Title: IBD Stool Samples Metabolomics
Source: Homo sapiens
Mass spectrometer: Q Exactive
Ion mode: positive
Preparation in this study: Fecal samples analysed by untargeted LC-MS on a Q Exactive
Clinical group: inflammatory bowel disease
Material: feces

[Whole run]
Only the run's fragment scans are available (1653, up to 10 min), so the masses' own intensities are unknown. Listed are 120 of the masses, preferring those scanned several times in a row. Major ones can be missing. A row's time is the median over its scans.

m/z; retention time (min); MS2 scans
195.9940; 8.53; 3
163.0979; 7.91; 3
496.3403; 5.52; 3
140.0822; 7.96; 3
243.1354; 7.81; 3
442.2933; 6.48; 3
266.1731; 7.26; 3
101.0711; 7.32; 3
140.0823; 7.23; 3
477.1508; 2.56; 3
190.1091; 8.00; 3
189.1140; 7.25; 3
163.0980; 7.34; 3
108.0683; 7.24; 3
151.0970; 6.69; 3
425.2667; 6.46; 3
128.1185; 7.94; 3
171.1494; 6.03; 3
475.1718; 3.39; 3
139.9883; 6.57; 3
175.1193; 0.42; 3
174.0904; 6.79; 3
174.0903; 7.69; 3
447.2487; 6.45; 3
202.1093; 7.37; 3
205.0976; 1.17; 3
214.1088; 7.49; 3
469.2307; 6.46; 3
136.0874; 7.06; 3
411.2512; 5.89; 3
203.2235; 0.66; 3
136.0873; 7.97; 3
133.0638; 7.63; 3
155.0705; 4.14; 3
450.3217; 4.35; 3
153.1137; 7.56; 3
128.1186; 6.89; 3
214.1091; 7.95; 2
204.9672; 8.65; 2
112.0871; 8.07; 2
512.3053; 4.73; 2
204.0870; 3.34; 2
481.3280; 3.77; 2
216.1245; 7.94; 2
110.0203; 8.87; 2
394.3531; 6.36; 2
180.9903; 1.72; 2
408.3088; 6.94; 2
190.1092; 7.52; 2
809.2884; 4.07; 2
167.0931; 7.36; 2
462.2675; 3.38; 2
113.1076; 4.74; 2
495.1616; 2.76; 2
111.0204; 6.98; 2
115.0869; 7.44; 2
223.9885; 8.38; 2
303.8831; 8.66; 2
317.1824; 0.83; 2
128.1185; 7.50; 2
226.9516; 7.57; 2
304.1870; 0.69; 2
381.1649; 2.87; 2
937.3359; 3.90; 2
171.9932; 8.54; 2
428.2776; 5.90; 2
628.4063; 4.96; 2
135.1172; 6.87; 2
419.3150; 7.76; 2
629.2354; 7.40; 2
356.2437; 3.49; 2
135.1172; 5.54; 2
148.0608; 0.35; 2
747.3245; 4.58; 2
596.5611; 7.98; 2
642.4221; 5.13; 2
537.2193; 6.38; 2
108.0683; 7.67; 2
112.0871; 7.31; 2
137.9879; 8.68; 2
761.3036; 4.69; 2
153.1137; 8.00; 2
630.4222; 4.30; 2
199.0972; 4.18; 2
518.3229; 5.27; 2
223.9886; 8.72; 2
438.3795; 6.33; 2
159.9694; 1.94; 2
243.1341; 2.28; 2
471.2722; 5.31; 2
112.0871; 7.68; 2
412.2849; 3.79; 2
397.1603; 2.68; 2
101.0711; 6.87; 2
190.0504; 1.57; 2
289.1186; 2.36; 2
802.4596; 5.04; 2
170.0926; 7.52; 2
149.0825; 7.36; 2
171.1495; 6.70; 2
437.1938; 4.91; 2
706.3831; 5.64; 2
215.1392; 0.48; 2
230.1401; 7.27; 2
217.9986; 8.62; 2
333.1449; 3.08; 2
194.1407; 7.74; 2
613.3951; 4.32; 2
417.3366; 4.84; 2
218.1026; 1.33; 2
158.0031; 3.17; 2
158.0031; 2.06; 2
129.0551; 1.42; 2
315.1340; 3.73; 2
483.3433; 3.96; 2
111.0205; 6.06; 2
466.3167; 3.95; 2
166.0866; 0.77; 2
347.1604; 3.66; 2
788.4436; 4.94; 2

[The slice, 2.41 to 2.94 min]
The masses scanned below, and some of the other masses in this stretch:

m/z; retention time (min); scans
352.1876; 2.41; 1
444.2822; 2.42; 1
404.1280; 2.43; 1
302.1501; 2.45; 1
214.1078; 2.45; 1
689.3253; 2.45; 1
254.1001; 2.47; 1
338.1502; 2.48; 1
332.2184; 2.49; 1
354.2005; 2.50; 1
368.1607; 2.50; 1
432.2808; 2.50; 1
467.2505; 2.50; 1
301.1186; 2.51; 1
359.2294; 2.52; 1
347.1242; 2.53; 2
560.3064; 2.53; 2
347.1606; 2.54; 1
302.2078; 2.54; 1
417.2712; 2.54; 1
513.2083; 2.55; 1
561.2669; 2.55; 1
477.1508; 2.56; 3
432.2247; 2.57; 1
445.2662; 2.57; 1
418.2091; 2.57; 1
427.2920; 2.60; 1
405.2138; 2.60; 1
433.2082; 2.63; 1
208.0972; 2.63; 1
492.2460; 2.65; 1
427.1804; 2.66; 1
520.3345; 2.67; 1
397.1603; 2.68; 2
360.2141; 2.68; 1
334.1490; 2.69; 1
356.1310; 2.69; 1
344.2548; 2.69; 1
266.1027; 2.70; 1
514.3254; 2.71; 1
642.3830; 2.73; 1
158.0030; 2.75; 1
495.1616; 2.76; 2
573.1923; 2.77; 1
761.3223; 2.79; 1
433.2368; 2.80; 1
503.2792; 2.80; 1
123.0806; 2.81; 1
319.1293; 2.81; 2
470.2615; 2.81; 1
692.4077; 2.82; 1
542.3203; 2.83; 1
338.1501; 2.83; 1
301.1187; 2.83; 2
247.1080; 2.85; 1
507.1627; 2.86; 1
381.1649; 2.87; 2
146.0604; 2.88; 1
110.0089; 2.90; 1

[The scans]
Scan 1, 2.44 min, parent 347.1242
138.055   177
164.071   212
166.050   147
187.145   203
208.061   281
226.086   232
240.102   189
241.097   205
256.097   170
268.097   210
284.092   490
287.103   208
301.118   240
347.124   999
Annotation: Tentative composition C17H19N2O6+.
Fragment ions: 347.124 C17H19N2O6+ (precursor) | 301.118 C16H17N2O4+ (CH2O2 lost) | 287.103 C15H15N2O4+ (C2H4O2 lost) | 284.092 C16H14NO4+ (CH5NO2 lost) | 268.097 C16H14NO3+ (CH5NO3 lost) | 256.097 C15H14NO3+ (C2H5NO3 lost) | 241.097 C14H13N2O2+ | 240.102 C15H14NO2+ | 226.086 C14H12NO2+ | 208.061 C10H10NO4+ | 166.050 C8H8NO3+ | 164.071 C9H10NO2+ | 138.055 C7H8NO2+

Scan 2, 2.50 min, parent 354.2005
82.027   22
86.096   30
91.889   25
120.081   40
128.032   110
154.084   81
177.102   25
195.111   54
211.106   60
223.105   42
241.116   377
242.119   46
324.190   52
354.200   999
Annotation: Ion C15H29N3NaO5+, likely [M+Na]+ of C15H29N3O5; structure open.
Fragment ions: 354.200 C15H29N3NaO5+ (precursor) | 324.190 C14H27N3NaO4+ (CH2O lost) | 241.116 C9H18N2NaO4+ | 223.105 C9H16N2NaO3+ | 211.106 C8H16N2NaO3+ | 195.111 C8H16N2NaO2+ | 177.102 C10H13N2O+ | 154.084 C6H13NNaO2+ | 128.032 C3H7NNaO3+ | 120.081 C8H10N+ | 86.096 C5H12N+ | 82.027 C2H5NNaO+

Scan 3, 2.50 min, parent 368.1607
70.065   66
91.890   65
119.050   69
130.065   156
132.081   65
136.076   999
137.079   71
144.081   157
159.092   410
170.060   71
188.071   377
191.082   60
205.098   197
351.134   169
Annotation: Ion C20H22N3O4+, likely [M+H]+ of C20H21N3O4; structure open. Likely class: Carboxylic acids and derivatives.
Candidates for C20H21N3O4 [M+H]+, with the chance of each: YW dipeptide, NC(Cc1ccc(O)cc1)C(=O)NC(Cc1c[nH]c2ccccc12)C(=O)O, p=0.50 | Tryptophyltyrosine, NC(Cc1c[nH]c2ccccc12)C(=O)NC(Cc1ccc(O)cc1)C(=O)O, p=0.09 | NC(Cc1ccc(O)cc1)C(=O)OC(=O)C(N)Cc1c[nH]c2ccccc12, p=0.07 | NC(Cc1ccc(OC(=O)C(N)Cc2c[nH]c3ccccc23)cc1)C(=O)O, p=0.03 | other, p=0.31
Fragment ions: 351.134 C20H19N2O4+ (NH3 lost) | 205.098 C11H13N2O2+ | 191.082 C10H11N2O2+ | 188.071 C11H10NO2+ | 170.060 C11H8NO+ | 159.092 C10H11N2+ | 144.081 C10H10N+ | 136.076 C8H10NO+ | 132.081 C9H10N+ | 130.065 C9H8N+ | 119.050 C8H7O+ | 70.065 C4H8N+

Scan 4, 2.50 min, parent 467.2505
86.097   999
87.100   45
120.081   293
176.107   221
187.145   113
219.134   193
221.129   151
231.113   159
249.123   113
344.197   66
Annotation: Ion C22H35N4O7+, likely [M+H]+ of C22H34N4O7; structure open. Likely class: Polypeptides.
Candidates for C22H34N4O7 [M+H]+, with the chance of each: CCC(C)C(NC(=O)C(NC(=O)C(N)Cc1ccccc1)C(C)O)C(=O)NC(CO)C(=O)O (in silico), p=0.15 | other, p=0.85
Fragment ions: 344.197 C19H26N3O3+ | 249.123 C13H17N2O3+ | 231.113 C13H15N2O2+ | 221.129 C12H17N2O2+ | 219.134 C9H19N2O4+ | 187.145 C9H19N2O2+ | 176.107 C11H14NO+ | 120.081 C8H10N+ | 86.097 C5H12N+

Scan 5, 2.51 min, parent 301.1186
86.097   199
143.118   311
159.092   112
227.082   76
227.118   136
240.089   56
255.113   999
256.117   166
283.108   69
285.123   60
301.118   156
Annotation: Ion C16H17N2O4+, likely [M+H]+ of C16H16N2O4; structure open.
Fragment ions: 301.118 C16H17N2O4+ (precursor) | 283.108 C16H15N2O3+ (H2O lost) | 255.113 C15H15N2O2+ (CH2O2 lost) | 227.118 C14H15N2O+ (C2H2O3 lost) | 227.082 C13H11N2O2+ (C3H6O2 lost) | 159.092 C10H11N2+

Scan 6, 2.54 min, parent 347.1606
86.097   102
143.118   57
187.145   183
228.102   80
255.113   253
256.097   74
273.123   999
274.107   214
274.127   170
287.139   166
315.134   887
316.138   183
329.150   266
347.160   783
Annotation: Composition C18H23N2O5+; not identified further.
Fragment ions: 347.160 C18H23N2O5+ (precursor) | 329.150 C18H21N2O4+ (H2O lost) | 315.134 C17H19N2O4+ (CH4O lost) | 287.139 C16H19N2O3+ (C2H4O2 lost) | 274.107 C15H16NO4+ (C3H7NO lost) | 273.123 C15H17N2O3+ (C3H6O2 lost) | 256.097 C15H14NO3+ (C3H9NO2 lost) | 255.113 C15H15N2O2+ (C3H8O3 lost) | 228.102 C14H14NO2+ | 143.118 C7H15N2O+ | 86.097 C5H12N+

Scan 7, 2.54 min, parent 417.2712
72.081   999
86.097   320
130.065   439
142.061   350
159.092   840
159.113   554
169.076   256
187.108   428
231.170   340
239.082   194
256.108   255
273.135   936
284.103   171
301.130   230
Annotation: Ion C19H37N4O6+, likely [M+H]+ of C19H36N4O6; structure open. A better scan would help confirm this.
Fragment ions: 273.135 C13H21O6+ | 231.170 C11H23N2O3+ | 187.108 C8H15N2O3+ | 169.076 C11H9N2+ | 159.113 C7H15N2O2+ | 159.092 C10H11N2+ | 142.061 C5H8N3O2+ | 130.065 C9H8N+ | 86.097 C5H12N+ | 72.081 C4H10N+

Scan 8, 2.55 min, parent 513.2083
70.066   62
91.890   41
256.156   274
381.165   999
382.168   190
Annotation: Losses from the precursor: C5H8O4 to 381.165. Low-mass fragments fit 70.066 C4H8N+. No confident formula. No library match.

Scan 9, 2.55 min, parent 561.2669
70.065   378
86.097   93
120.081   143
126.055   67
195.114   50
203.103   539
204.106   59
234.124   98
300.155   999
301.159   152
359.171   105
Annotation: Ion C26H37N6O8+, likely [M+H]+ of C26H36N6O8; structure open. Likely class: Polypeptides.
Candidates for C26H36N6O8 [M+H]+, with the chance of each: NC(=O)CC(N)C(=O)NC(Cc1ccccc1)C(=O)N1CCCC1C(=O)N1CCCC1C(=O)NC(CO)C(=O)O (in silico), p=0.22 | other, p=0.78
Fragment ions: 300.155 C13H22N3O5+ | 234.124 C12H16N3O2+ | 203.103 C8H15N2O4+ | 195.114 C10H15N2O2+ | 126.055 C6H8NO2+ | 120.081 C8H10N+ | 86.097 C5H12N+ | 70.065 C4H8N+

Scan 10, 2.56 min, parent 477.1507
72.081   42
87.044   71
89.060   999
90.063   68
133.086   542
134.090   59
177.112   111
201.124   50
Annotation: Ion C22H25N2O10+, likely [M+H]+ of C22H24N2O10; structure open. A better scan would help confirm this.
Fragment ions: 201.124 C9H17N2O3+ | 177.112 C8H17O4+ | 133.086 C6H13O3+ | 89.060 C4H9O2+ | 87.044 C4H7O2+ | 72.081 C4H10N+

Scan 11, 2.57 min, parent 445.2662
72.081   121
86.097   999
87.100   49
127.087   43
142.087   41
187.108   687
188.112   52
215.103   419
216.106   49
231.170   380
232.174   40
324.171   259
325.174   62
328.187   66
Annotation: Ion C20H37N4O7+, likely [M+H]+ of C20H36N4O7; structure open. Likely class: Polypeptides.
Candidates for C20H36N4O7 [M+H]+, with the chance of each: CC(C)CC(NC(=O)C(NC(=O)C(N)CC(=O)O)C(C)C)C(=O)NC(C(=O)O)C(C)C (in silico), p=0.16 | CCC(C)C(NC(=O)C(NC(=O)C(N)CC(=O)O)C(C)C)C(=O)NC(C(=O)O)C(C)C (in silico), p=0.03 | other, p=0.81
Fragment ions: 328.187 C15H26N3O5+ | 231.170 C11H23N2O3+ | 215.103 C9H15N2O4+ | 187.108 C8H15N2O3+ | 142.087 C7H12NO2+ | 127.087 C6H11N2O+ | 86.097 C5H12N+ | 72.081 C4H10N+

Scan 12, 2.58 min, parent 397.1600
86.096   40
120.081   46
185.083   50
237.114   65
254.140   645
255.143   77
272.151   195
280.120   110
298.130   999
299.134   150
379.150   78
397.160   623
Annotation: Tentative composition C17H20F3N6O2+.
Candidates for C17H19F3N6O2 [M+H]+, with the chance of each: CCC1CN(C(=O)NCC(F)(F)F)CC1(O)c1cnc2cnc3[nH]ccc3n12 (in silico), p=0.09 | O=C(NCC(F)(F)F)N1CC(CCO)C(c2cnc3cnc4[nH]ccc4n23)C1 (in silico), p=0.05 | other, p=0.86
Fragment ions: 397.160 C17H20F3N6O2+ (precursor) | 379.150 C17H18F3N6O+ (H2O lost) | 298.130 C15H16N5O2+ (C2H4F3N lost) | 280.120 C15H14N5O+ | 272.151 C14H18N5O+ | 254.140 C14H16N5+ | 237.114 C14H13N4+ | 120.081 C8H10N+ | 86.096 C5H12N+

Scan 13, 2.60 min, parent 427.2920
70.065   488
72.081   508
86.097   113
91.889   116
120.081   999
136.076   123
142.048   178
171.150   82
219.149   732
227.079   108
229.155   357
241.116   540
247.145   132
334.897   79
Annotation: Ion C21H39N4O5+, likely [M+H]+ of C21H38N4O5; structure open. Likely class: Polypeptides. A better scan would help confirm this.
Candidates for C21H38N4O5 [M+H]+, with the chance of each: CC(C)CC(NC(=O)C(N)C(C)C)C(=O)N1CCCC1C(=O)NC(C(=O)O)C(C)C, p=0.12 | CCC(C)C(NC(=O)C(N)C(C)C)C(=O)N1CCCC1C(=O)NC(C(=O)O)C(C)C (in silico), p=0.05 | other, p=0.83
Fragment ions: 229.155 C11H21N2O3+ | 227.079 C10H13NO5+• | 219.149 C13H19N2O+ | 171.150 C9H19N2O+ | 142.048 C4H6N4O2+• | 136.076 C8H10NO+ | 120.081 C8H10N+ | 86.097 C5H12N+ | 72.081 C4H10N+ | 70.065 C4H8N+

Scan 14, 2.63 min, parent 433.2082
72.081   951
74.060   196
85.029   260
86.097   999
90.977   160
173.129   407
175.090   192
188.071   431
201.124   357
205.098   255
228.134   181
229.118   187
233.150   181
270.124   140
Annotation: Ion C21H29N4O6+, likely [M+H]+ of C21H28N4O6; structure open.
Candidates for C21H28N4O6 [M+H]+, with the chance of each: CC(C)C(N)C(=O)NC(CCC(=O)O)C(=O)NC(Cc1c[nH]c2ccccc12)C(=O)O, p=0.22 | CCC(C)C(N)C(=O)NC(CC(=O)O)C(=O)NC(Cc1c[nH]c2ccccc12)C(=O)O, p=0.11 | CCC(C)C(NC(=O)C(N)CC(=O)O)C(=O)NC(Cc1c[nH]c2ccccc12)C(=O)O, p=0.09 | CC(C)CC(N)C(=O)NC(CC(=O)O)C(=O)NC(Cc1c[nH]c2ccccc12)C(=O)O, p=0.04 | CC(C)C(NC(=O)C(N)CCC(=O)O)C(=O)NC(Cc1c[nH]c2ccccc12)C(=O)O, p=0.03 | other, p=0.51
Fragment ions: 270.124 C15H16N3O2+ | 233.150 C10H21N2O4+ | 229.118 C10H17N2O4+ | 228.134 C10H18N3O3+ | 205.098 C11H13N2O2+ | 201.124 C9H17N2O3+ | 188.071 C11H10NO2+ | 173.129 C8H17N2O2+ | 86.097 C5H12N+ | 85.029 C4H5O2+ | 74.060 C3H8NO+ | 72.081 C4H10N+

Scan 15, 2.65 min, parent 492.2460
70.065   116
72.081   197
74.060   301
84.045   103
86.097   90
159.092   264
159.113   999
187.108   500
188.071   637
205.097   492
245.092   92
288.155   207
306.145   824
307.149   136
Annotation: Ion C23H34N5O7+, likely [M+H]+ of C23H33N5O7; structure open.
Candidates for C23H33N5O7 [M+H]+, with the chance of each: CC(C)C(NC(=O)C(N)CO)C(=O)NC(C(=O)NC(Cc1c[nH]c2ccccc12)C(=O)O)C(C)O (in silico), p=0.21 | other, p=0.79
Fragment ions: 306.145 C15H20N3O4+ | 288.155 C12H22N3O5+ | 245.092 C13H13N2O3+ | 205.097 C11H13N2O2+ | 188.071 C11H10NO2+ | 187.108 C8H15N2O3+ | 159.113 C7H15N2O2+ | 159.092 C10H11N2+ | 86.097 C5H12N+ | 84.045 C4H6NO+ | 74.060 C3H8NO+ | 72.081 C4H10N+ | 70.065 C4H8N+

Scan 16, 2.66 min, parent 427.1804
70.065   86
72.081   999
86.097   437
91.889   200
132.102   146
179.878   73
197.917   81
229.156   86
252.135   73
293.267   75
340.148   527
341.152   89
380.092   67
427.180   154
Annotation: Low-mass fragments fit 132.102 C6H14NO2+, 86.097 C5H12N+, 72.081 C4H10N+, 70.065 C4H8N+. Formula candidates: C22H27N4O3S+, score 0.43. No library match.

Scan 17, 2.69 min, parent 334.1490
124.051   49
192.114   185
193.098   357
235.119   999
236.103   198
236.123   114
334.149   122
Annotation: No confident formula. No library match.

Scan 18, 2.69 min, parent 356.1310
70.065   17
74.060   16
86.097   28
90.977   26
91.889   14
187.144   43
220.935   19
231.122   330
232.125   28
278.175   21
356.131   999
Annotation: Low-mass fragments fit 86.097 C5H12N+, 70.065 C4H8N+. No confident formula. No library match.

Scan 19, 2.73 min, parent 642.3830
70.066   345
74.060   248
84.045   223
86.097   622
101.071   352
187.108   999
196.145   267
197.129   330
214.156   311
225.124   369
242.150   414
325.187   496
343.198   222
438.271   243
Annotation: Ion C29H52N7O9+, likely [M+H]+ of C29H51N7O9; structure open. Likely class: Carboxylic acids and derivatives.
Fragment ions: 242.150 C11H20N3O3+ | 225.124 C11H17N2O3+ | 214.156 C10H20N3O2+ | 197.129 C10H17N2O2+ | 196.145 C10H18N3O+ | 187.108 C8H15N2O3+ | 101.071 C4H9N2O+ | 86.097 C5H12N+ | 84.045 C4H6NO+ | 74.060 C3H8NO+ | 70.066 C4H8N+

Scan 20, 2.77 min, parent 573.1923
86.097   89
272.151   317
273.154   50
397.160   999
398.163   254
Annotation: Losses from the precursor: C6H8O6 to 397.160. Low-mass fragments fit 86.097 C5H12N+. No confident formula. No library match.

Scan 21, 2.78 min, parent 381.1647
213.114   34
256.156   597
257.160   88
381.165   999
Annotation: Neutral formula C17H19F3N6O ([M+H]+); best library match Upadacitinib, SMILES CCC1CN(C(=O)NCC(F)(F)F)CC1c1cnc2cnc3[nH]ccc3n12. No standard was run, so an isomer is possible.
Fragment ions: 381.165 C17H20F3N6O+ (precursor) | 256.156 C14H18N5+ (piece *N1CC(CC)C(c2cnc3cnc4[nH]ccc4n23)C1) | 213.114 C12H13N4+

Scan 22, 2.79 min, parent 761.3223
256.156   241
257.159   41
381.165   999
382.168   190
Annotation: Elutes with scan 21, and together they fit one molecule, C17H19F3N6O, as [M+H]+ there and [2M+H]+ here. [2M+H]+ of C17H19F3N6O; probably Upadacitinib, CCC1CN(C(=O)NCC(F)(F)F)CC1c1cnc2cnc3[nH]ccc3n12 or a near isomer. This ion alone may not settle the call.
Fragment ions: 256.156 C14H18N5+

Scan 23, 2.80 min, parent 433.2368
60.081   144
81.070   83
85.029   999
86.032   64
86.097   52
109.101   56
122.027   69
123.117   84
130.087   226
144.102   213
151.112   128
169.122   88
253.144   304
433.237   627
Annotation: Ion C20H37N2O6S+, likely [M+H]+ of C20H36N2O6S; structure open.
Candidates for C20H36N2O6S [M+H]+, with the chance of each: CCCCCC=CC(CC(=O)OC(CC(=O)[O-])C[N+](C)(C)C)SCC(N)C(=O)O (in silico), p=0.14 | CCCCCC=CC(CC(=O)OC(CCC(=O)[O-])[N+](C)(C)C)SCC(N)C(=O)O (in silico), p=0.03 | other, p=0.83
Fragment ions: 433.237 C20H37N2O6S+ (precursor) | 253.144 C14H21O4+ | 169.122 C10H17O2+ | 151.112 C10H15O+ | 144.102 C7H14NO2+ | 130.087 C6H12NO2+ | 123.117 C9H15+ | 122.027 C3H8NO2S+ | 109.101 C8H13+ | 86.097 C5H12N+ | 85.029 C4H5O2+ | 81.070 C6H9+ | 60.081 C3H10N+

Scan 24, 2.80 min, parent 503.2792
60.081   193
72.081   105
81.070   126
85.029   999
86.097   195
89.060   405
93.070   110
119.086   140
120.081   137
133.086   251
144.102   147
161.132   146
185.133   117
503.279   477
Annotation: Low-mass fragments fit 161.132 C12H17+, 144.102 C7H14NO2+, 133.086 C6H13O3+, 120.081 C8H10N+, 119.086 C9H11+, 93.070 C7H9+, 89.060 C4H9O2+, 86.097 C5H12N+, 85.029 C4H5O2+, 81.070 C6H9+, 72.081 C4H10N+, 60.081 C3H10N+. Formula candidates: C24H43N2O7S+, score 0.25. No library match.

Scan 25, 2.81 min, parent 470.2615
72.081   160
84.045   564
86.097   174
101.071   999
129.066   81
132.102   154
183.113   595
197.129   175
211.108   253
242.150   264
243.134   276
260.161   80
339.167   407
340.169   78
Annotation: Ion C21H36N5O7+, likely [M+H]+ of C21H35N5O7; structure open. Likely class: Polypeptides.
Fragment ions: 339.167 C15H23N4O5+ | 260.161 C11H22N3O4+ | 243.134 C11H19N2O4+ | 242.150 C11H20N3O3+ | 211.108 C10H15N2O3+ | 197.129 C10H17N2O2+ | 183.113 C9H15N2O2+ | 132.102 C6H14NO2+ | 129.066 C5H9N2O2+ | 101.071 C4H9N2O+ | 86.097 C5H12N+ | 84.045 C4H6NO+ | 72.081 C4H10N+

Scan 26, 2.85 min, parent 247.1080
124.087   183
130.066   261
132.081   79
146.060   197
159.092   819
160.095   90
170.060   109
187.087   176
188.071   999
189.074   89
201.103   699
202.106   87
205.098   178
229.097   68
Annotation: Level 2: N-Acetyltryptophan | C13H14N2O3 | [M+H]+ | CC(=O)NC(Cc1c[nH]c2ccccc12)C(=O)O.
Fragment ions: 229.097 C13H13N2O2+ (H2O lost) | 205.098 C11H13N2O2+ (C2H2O lost) | 201.103 C12H13N2O+ (CH2O2 lost) | 188.071 C11H10NO2+ (piece *C(Cc1c[nH]c2ccccc12)C(=O)O) | 187.087 C11H11N2O+ (C2H4O2 lost) | 170.060 C11H8NO+ (C2H7NO2 lost) | 159.092 C10H11N2+ tryptophan immonium | 146.060 C9H8NO+ | 132.081 C9H10N+ (piece *Cc1c[nH]c2ccccc12) | 130.066 C9H8N+ indolylmethyl (quinolinium)

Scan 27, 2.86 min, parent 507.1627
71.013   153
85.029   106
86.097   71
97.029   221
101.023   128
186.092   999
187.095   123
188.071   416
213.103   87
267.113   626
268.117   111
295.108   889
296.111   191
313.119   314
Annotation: Low-mass fragments fit 101.023 C4H5O3+, 97.029 C5H5O2+, 86.097 C5H12N+, 85.029 C4H5O2+, 71.013 C3H3O2+. Formula candidates: C23H27N2O11+, score 0.18. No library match.

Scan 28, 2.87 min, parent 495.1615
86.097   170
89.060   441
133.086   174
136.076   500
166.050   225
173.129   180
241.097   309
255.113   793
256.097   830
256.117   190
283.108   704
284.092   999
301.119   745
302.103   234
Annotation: Tentative composition C22H27N2O11+.
Fragment ions: 302.103 C16H16NO5+ | 301.119 C16H17N2O4+ | 284.092 C16H14NO4+ | 283.108 C16H15N2O3+ | 256.097 C15H14NO3+ | 255.113 C15H15N2O2+ | 241.097 C14H13N2O2+ | 173.129 C8H17N2O2+ | 166.050 C8H8NO3+ | 136.076 C8H10NO+ | 133.086 C6H13O3+ | 89.060 C4H9O2+ | 86.097 C5H12N+

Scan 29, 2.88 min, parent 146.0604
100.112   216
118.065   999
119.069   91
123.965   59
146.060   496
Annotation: Composition C9H8NO+; not identified further.
Fragment ions: 146.060 C9H8NO+ (precursor) | 118.065 C8H8N+ (CO lost)

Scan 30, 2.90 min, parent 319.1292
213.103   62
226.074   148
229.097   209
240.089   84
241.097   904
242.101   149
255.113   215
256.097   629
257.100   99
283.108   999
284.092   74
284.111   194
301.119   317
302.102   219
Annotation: Ion C16H19N2O5+, likely [M+H]+ of C16H18N2O5; structure open.
Candidates for C16H18N2O5 [M+H]+, with the chance of each: C=CC1=C(C)C(=O)NC1(O)C=C1NC(=O)C(CCC(=O)O)=C1C, p=0.19 | C=CC1=C(C)C(=O)NC1=CC1(O)NC(=O)C(CCC(=O)O)=C1C, p=0.08 | C=CC1=C(C)C(O)(C=C2NC(=O)C(CCC(=O)O)=C2C)NC1=O, p=0.06 | other, p=0.67
Fragment ions: 302.102 C16H16NO5+ (NH3 lost) | 301.119 C16H17N2O4+ (H2O lost) | 284.092 C16H14NO4+ (H2O + NH3 lost) | 283.108 C16H15N2O3+ (2 H2O lost) | 256.097 C15H14NO3+ (CH5NO2 lost) | 255.113 C15H15N2O2+ (CH2O2 + H2O lost) | 241.097 C14H13N2O2+ (C2H6O3 lost) | 229.097 C13H13N2O2+ (C3H6O3 lost) | 226.074 C13H10N2O2+• | 213.103 C13H13N2O+

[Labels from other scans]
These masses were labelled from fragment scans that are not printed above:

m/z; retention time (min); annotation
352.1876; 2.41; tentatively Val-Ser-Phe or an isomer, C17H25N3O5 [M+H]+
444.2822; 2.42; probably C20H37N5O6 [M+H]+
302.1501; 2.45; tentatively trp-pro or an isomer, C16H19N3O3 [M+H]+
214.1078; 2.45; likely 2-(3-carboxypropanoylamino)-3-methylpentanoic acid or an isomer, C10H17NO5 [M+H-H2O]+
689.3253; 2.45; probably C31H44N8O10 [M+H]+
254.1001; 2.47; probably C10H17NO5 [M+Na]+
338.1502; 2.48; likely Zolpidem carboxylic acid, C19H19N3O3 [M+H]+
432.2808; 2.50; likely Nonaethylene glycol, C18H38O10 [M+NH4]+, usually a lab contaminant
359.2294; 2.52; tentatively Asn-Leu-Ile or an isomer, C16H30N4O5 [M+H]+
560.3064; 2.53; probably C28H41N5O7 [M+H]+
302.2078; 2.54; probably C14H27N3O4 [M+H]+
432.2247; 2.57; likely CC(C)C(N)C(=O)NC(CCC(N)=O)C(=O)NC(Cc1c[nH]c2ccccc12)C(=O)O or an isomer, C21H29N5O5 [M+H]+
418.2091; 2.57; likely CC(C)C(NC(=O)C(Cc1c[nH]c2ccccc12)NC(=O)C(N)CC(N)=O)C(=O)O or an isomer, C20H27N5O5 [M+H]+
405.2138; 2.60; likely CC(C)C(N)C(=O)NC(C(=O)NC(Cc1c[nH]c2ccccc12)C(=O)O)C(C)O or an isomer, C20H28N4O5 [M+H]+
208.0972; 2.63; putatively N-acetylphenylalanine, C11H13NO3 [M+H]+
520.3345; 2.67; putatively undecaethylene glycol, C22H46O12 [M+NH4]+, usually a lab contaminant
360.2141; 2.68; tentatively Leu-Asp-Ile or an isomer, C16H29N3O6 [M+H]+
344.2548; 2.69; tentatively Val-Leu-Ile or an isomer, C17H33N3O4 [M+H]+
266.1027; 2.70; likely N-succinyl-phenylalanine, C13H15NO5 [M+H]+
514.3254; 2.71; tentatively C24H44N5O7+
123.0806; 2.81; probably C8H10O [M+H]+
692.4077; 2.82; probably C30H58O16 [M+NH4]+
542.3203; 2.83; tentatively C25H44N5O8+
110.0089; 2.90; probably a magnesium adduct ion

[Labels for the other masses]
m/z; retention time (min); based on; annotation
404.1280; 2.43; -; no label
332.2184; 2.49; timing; probably [M+H]+ of the molecule that gives 354.2005 (C15H29N3O5)
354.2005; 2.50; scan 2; probably C15H29N3O5 [M+Na]+
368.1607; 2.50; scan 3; probably C20H21N3O4 [M+H]+
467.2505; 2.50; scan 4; probably C22H34N4O7 [M+H]+
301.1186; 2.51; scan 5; probably C16H16N2O4 [M+H]+
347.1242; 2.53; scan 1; tentatively C17H19N2O6+
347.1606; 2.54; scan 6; C18H23N2O5+
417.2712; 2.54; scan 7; probably C19H36N4O6 [M+H]+
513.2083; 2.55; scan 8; no label
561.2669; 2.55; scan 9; probably C26H36N6O8 [M+H]+
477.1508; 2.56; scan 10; probably C22H24N2O10 [M+H]+
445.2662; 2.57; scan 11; probably C20H36N4O7 [M+H]+
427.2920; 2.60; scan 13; probably C21H38N4O5 [M+H]+
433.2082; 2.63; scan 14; probably C21H28N4O6 [M+H]+
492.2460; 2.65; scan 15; probably C23H33N5O7 [M+H]+
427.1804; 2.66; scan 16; no label
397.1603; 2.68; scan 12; tentatively C17H20F3N6O2+
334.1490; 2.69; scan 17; no label
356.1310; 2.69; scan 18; no label
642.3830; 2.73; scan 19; probably C29H51N7O9 [M+H]+
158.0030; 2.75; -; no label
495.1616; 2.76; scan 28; tentatively C22H27N2O11+
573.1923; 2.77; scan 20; no label
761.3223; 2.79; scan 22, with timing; probably [2M+H]+ of the molecule that gives 381.1649 (putatively Upadacitinib)
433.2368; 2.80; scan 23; probably C20H36N2O6S [M+H]+
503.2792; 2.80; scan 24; no label
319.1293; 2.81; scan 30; probably C16H18N2O5 [M+H]+
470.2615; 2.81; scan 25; probably C21H35N5O7 [M+H]+
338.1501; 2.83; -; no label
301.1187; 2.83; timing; probably [M+H-H2O]+ of the molecule that gives 319.1293 (C16H18N2O5)
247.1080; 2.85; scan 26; putatively N-Acetyltryptophan, C13H14N2O3 [M+H]+
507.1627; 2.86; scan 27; no label
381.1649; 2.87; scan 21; putatively Upadacitinib, C17H19F3N6O [M+H]+
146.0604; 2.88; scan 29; C9H8NO+

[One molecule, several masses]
- At 2.50 min, 2 masses probably come from one molecule, C15H29N3O5: 354.2005 [M+Na]+ and 332.2184 [M+H]+.
- At 2.81 min, 2 masses probably come from one molecule, C16H18N2O5: 319.1293 [M+H]+ and 301.1187 [M+H-H2O]+.
- At 2.87 min, 2 masses probably come from one molecule, putatively Upadacitinib (C17H19F3N6O): 381.1649 [M+H]+ and 761.3223 [2M+H]+.